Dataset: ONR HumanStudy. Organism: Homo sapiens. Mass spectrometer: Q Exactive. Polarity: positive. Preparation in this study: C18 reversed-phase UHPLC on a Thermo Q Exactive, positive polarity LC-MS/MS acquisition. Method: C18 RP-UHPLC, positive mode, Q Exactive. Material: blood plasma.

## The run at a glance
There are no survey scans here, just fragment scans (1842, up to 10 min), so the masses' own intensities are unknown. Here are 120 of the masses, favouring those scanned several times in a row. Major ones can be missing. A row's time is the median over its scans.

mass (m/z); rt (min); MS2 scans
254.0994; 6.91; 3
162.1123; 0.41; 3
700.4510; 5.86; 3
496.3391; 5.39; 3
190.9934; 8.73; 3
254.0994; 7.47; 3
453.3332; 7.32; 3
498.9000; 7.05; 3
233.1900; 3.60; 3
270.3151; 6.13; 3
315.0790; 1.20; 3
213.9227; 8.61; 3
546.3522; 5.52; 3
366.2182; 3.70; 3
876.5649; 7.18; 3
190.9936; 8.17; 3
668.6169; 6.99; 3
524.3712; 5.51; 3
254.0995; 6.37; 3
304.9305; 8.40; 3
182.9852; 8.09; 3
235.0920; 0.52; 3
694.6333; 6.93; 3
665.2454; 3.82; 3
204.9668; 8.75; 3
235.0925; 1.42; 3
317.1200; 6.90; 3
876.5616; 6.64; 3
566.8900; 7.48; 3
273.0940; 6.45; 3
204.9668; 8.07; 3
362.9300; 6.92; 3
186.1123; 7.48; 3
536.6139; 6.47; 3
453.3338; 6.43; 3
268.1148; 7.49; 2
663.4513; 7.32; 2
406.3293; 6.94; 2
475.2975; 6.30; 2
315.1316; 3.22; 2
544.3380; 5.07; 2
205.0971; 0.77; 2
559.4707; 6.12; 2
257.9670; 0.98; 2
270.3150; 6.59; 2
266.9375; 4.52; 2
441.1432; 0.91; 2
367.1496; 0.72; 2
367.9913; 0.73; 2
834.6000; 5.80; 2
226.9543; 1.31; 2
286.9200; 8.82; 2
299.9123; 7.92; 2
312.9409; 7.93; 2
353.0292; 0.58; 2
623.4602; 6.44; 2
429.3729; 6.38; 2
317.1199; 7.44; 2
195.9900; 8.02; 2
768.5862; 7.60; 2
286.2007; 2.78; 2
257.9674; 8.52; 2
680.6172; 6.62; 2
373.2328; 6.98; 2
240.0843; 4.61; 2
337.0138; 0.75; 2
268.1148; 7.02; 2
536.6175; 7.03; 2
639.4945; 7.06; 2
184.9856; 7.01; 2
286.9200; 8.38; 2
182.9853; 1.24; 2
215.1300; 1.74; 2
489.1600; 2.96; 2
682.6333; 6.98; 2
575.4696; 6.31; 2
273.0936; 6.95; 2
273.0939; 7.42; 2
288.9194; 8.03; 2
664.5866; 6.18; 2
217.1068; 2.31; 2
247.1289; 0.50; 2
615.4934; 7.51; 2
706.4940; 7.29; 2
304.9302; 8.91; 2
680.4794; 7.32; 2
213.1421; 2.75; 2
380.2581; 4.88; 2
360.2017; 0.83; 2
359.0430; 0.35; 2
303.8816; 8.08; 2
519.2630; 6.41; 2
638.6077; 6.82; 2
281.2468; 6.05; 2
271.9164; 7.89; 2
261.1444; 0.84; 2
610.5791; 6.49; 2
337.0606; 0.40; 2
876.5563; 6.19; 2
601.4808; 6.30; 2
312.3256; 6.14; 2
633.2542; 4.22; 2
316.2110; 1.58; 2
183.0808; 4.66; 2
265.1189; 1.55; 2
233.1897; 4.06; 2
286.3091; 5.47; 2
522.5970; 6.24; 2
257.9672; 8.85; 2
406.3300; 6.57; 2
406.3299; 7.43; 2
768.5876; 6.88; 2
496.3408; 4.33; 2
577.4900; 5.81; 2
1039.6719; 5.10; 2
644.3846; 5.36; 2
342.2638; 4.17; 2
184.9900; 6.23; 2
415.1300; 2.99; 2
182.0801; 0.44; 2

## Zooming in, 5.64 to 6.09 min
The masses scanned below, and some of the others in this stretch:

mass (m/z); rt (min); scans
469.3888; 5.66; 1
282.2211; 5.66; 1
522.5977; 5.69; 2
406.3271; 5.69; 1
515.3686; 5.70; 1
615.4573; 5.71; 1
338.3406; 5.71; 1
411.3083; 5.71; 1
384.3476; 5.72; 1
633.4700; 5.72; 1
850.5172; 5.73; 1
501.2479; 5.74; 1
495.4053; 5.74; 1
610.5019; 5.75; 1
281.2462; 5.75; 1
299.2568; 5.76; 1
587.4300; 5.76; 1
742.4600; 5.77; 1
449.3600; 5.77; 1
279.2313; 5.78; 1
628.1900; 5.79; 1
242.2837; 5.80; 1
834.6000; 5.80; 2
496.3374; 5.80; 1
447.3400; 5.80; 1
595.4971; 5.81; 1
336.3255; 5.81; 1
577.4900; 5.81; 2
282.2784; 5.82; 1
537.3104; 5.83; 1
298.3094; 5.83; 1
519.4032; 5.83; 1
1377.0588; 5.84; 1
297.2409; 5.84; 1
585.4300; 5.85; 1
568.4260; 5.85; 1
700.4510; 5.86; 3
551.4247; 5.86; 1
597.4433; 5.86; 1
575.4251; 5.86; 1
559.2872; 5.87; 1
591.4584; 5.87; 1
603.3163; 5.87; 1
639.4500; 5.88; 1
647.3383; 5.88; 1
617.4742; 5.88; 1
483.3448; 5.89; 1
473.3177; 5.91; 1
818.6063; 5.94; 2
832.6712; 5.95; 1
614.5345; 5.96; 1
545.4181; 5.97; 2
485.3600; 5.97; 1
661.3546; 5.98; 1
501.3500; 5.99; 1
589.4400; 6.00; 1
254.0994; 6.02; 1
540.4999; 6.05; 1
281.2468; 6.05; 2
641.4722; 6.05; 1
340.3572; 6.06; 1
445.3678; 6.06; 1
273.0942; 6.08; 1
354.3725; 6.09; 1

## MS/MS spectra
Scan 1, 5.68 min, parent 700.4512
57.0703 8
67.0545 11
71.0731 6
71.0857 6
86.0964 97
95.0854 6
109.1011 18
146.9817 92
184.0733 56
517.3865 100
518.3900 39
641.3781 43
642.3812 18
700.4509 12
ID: Tentatively the lipid PC 27:1;O (C35H68NO9P, [M+Na]+). Confidence 0.61.

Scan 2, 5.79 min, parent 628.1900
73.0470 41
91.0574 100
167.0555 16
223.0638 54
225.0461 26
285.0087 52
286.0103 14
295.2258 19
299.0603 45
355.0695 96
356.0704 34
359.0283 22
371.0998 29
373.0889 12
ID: Likely siloxane background ion. Confidence 0.95.

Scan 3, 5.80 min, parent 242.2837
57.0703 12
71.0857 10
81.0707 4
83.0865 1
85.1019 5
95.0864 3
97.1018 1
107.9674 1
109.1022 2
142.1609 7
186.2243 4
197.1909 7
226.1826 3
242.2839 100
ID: The ion is C16H36N+.

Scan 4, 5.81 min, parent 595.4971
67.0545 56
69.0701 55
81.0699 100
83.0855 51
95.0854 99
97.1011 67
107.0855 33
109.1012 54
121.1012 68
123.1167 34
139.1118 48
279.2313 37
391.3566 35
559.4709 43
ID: Likely formula C36H66O6 ([M+H]+, ion C36H67O6+). This scan alone may not settle the call. Confidence 0.74.

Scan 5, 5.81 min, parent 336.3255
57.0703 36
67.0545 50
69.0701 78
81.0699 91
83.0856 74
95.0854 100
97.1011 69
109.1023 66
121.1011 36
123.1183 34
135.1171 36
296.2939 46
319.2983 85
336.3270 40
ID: Peaks explained: 95.0854 C7H11+, 81.0699 C6H9+. Tentatively the lipid FA 22:2 amide (C22H41NO, [M+H]+). Confidence 0.61.

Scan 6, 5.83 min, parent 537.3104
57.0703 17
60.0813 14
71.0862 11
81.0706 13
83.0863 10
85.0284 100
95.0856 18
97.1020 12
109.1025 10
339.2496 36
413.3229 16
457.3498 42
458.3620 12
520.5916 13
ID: Low-mass fragments fit 95.0856 C7H11+, 85.0284 C4H5O2+, 81.0706 C6H9+, 60.0813 C3H10N+, 57.0703 C4H9+. Possible markers: 85.0284 (the acylcarnitine marker).

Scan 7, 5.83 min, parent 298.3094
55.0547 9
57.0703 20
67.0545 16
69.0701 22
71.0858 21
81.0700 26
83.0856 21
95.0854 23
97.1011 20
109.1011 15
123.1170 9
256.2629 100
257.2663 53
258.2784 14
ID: Neutral losses: C3H6 to 256.2629. Low-mass fragments fit 95.0854 C7H11+, 83.0856 C6H11+, 81.0700 C6H9+, 71.0858 C5H11+, 69.0701 C5H9+.

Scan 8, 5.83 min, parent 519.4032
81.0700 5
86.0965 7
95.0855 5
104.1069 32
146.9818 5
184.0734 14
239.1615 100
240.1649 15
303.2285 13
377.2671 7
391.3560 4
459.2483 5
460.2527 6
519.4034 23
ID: Low-mass fragments fit 104.1069 C5H14NO+, 86.0965 C5H12N+, 81.0700 C6H9+. Possible markers: 104.1069 (choline).

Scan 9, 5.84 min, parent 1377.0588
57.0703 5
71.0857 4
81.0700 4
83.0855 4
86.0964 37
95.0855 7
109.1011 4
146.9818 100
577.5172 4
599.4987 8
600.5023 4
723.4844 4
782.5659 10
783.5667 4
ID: Low-mass fragments fit 95.0855 C7H11+, 86.0964 C5H12N+.

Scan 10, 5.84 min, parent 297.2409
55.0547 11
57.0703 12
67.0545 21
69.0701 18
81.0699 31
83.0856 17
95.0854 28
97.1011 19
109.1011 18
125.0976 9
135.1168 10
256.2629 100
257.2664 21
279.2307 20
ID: The ion is C18H33O3+. Confidence 1.00.

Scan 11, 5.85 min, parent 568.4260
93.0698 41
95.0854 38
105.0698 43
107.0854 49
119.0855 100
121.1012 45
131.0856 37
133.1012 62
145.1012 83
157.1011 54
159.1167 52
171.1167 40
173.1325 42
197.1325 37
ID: Low-mass fragments fit 159.1167 C12H15+, 157.1011 C12H13+, 145.1012 C11H13+, 133.1012 C10H13+, 119.0855 C9H11+.

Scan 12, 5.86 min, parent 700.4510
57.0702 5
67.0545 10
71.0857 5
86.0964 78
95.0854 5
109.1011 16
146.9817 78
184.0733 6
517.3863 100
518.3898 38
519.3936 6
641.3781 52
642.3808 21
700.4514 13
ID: Probably PC 27:1;O, C35H68NO9P, as [M+Na]+. Confidence 0.72.

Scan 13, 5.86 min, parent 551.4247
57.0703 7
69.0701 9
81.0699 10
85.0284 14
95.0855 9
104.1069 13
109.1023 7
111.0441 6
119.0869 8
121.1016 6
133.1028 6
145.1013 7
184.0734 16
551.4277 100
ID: Low-mass fragments fit 104.1069 C5H14NO+, 95.0855 C7H11+, 85.0284 C4H5O2+, 81.0699 C6H9+, 69.0701 C5H9+. Possible markers: 104.1069 (choline).

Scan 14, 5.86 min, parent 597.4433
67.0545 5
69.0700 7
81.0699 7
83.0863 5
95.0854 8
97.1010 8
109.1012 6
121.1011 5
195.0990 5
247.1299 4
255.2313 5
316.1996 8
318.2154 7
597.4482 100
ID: Low-mass fragments fit 109.1012 C8H13+, 97.1010 C7H13+, 95.0854 C7H11+, 81.0699 C6H9+, 69.0700 C5H9+.

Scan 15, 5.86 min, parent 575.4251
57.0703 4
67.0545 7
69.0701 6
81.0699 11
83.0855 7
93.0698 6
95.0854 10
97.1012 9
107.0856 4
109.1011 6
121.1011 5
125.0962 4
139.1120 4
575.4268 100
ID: Tentative composition C33H60NaO6+.

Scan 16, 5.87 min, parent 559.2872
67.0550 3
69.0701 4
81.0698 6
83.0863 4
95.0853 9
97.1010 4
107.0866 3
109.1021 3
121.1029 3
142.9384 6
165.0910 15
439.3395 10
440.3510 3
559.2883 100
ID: Low-mass fragments fit 97.1010 C7H13+, 95.0853 C7H11+, 83.0863 C6H11+, 81.0698 C6H9+, 69.0701 C5H9+.

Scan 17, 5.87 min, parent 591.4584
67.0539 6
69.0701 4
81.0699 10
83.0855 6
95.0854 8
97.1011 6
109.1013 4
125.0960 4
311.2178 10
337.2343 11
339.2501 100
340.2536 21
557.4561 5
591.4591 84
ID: Tentative composition C36H63O6+. This scan alone may not settle the call.

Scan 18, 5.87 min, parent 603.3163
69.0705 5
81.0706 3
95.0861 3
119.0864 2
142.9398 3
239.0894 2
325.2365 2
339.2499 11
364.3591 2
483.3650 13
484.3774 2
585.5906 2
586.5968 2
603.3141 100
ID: Low-mass fragments fit 119.0864 C9H11+, 95.0861 C7H11+, 81.0706 C6H9+, 69.0705 C5H9+.

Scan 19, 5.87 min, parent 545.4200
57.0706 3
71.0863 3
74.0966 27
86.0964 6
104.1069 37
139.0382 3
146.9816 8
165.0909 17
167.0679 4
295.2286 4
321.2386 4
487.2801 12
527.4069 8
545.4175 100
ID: Neutral losses: H2O to 527.4069. Low-mass fragments fit 104.1069 C5H14NO+, 86.0964 C5H12N+, 74.0966 C4H12N+, 71.0863 C5H11+, 57.0706 C4H9+. Possible markers: 104.1069 (choline).

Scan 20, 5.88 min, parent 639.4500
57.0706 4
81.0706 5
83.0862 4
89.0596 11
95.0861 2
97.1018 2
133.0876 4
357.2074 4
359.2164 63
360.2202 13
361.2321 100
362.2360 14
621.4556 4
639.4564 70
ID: Low-mass fragments fit 89.0596 C4H9O2+, 81.0706 C6H9+.

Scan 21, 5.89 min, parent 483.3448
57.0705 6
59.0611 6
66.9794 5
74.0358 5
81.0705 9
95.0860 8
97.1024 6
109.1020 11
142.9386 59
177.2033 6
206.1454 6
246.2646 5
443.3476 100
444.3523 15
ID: Low-mass fragments fit 109.1020 C8H13+, 95.0860 C7H11+, 81.0705 C6H9+, 59.0611 C2H7N2+, 57.0705 C4H9+.

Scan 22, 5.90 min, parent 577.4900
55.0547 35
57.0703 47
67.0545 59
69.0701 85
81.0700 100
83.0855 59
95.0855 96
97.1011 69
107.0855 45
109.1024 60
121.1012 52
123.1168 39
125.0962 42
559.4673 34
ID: Appears at about the same time as scan 4, and the two masses fit one molecule, C36H66O6, as [M+H]+ there and [M+H-H2O]+ here. Without that clue: Low-mass fragments fit 97.1011 C7H13+, 95.0855 C7H11+, 81.0700 C6H9+, 69.0701 C5H9+, 67.0545 C5H7+.

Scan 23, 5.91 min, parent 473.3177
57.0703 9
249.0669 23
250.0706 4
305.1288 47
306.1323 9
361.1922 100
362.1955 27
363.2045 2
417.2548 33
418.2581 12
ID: Likely formula C29H45O3P ([M+H]+, ion C29H46O3P+). Confidence 0.94. Likely class: Benzene and substituted derivatives.
Possible structures for C29H45O3P [M+H]+ (probability): 0.25 CC(C)(C)c1ccc(OP(C)(=O)Oc2ccc(C(C)(C)C)cc2C(C)(C)C)c(C(C)(C)C)c1; 0.14 bis(2,4-ditert-butylphenyl) methyl phosphite, COP(Oc1ccc(C(C)(C)C)cc1C(C)(C)C)Oc1ccc(C(C)(C)C)cc1C(C)(C)C; 0.11 Cc1cc(C(C)(C)C)c(OP(O)Oc2ccc(C(C)(C)C)cc2C(C)(C)C)c(C(C)(C)C)c1; 0.50 not listed

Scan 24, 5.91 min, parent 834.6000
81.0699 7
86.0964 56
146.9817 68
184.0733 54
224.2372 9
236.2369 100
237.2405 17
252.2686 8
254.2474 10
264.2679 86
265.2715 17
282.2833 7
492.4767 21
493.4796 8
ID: Low-mass fragments fit 86.0964 C5H12N+, 81.0699 C6H9+.

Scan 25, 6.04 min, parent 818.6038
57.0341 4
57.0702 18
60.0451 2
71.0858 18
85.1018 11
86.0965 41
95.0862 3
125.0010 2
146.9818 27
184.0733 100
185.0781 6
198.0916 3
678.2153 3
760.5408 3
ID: Low-mass fragments fit 86.0965 C5H12N+, 85.1018 C6H13+, 71.0858 C5H11+, 57.0702 C4H9+.

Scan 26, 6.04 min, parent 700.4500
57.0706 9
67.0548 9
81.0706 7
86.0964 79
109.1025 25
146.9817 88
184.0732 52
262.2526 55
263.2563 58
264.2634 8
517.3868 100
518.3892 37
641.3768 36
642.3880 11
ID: Tentatively the lipid PC 27:1;O (C35H68NO9P, [M+Na]+). Confidence 0.59.

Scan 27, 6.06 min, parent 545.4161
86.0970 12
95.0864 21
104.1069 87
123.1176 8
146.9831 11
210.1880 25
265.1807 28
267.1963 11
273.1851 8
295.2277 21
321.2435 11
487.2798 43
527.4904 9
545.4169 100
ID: Low-mass fragments fit 123.1176 C9H15+, 104.1069 C5H14NO+, 95.0864 C7H11+, 86.0970 C5H12N+. Possible markers: 104.1069 (choline).

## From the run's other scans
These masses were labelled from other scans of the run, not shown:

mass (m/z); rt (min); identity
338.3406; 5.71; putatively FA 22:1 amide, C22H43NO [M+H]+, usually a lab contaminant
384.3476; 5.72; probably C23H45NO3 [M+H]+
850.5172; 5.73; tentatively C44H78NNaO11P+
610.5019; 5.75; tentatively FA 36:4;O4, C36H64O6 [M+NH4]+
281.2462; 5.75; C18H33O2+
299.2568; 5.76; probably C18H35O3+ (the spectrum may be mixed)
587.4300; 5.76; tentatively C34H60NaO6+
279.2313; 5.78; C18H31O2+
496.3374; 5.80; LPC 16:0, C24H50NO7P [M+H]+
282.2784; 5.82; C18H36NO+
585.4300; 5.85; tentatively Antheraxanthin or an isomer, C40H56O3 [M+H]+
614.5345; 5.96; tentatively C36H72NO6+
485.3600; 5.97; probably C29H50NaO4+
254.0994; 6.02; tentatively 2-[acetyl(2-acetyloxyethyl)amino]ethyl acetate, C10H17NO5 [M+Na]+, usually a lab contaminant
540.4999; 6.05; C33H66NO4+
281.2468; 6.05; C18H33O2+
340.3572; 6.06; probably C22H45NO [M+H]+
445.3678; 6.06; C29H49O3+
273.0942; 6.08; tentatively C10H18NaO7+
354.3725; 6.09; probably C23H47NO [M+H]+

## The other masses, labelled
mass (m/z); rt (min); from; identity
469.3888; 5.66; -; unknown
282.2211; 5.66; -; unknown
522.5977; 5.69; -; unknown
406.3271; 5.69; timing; probably [M+Na]+ of the molecule that gives 384.3476 (C23H45NO3)
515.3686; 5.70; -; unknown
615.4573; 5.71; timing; probably [M+Na]+ of the molecule that gives 610.5019 (tentatively FA 36:4;O4)
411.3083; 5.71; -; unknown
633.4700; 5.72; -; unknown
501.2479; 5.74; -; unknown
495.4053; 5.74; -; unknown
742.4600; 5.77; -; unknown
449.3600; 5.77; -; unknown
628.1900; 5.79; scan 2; probably a siloxane background ion
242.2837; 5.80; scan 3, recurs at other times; probably C16H36N+ (perhaps background, or a peak's tail)
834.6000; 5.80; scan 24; unknown
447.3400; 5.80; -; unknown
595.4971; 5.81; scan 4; probably C36H66O6 [M+H]+
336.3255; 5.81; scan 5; tentatively FA 22:2 amide, C22H41NO [M+H]+, usually a lab contaminant
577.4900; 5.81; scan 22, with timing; probably [M+H-H2O]+ of the molecule that gives 595.4971 (C36H66O6)
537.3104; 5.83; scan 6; unknown
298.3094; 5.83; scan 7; unknown
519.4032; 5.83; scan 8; unknown
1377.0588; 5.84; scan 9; unknown
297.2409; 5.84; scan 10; C18H33O3+
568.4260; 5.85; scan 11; unknown
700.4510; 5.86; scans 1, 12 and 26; likely PC 27:1;O, C35H68NO9P [M+Na]+
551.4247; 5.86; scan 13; unknown
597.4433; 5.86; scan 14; unknown
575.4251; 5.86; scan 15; tentatively C33H60NaO6+
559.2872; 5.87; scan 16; unknown
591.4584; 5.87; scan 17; tentatively C36H63O6+
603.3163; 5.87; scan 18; unknown
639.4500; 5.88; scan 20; unknown
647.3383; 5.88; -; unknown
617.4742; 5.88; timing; probably [M+Na]+ of the molecule that gives 595.4971 (C36H66O6)
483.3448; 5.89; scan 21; unknown
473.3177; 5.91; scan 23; probably C29H45O3P [M+H]+
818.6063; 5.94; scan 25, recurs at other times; unknown (perhaps background, or a peak's tail)
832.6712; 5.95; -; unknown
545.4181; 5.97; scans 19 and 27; unknown
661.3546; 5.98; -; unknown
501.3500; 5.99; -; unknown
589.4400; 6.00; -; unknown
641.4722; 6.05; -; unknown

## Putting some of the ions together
- At 5.72 min, 2 masses probably come from one molecule, C23H45NO3: 384.3476 [M+H]+ and 406.3271 [M+Na]+.
- At 5.75 min, 2 masses probably come from one molecule, tentatively FA 36:4;O4 (C36H64O6): 610.5019 [M+NH4]+ and 615.4573 [M+Na]+.
- At 5.81 min, 3 masses probably come from one molecule, C36H66O6: 595.4971 [M+H]+, 617.4742 [M+Na]+ and 577.4900 [M+H-H2O]+.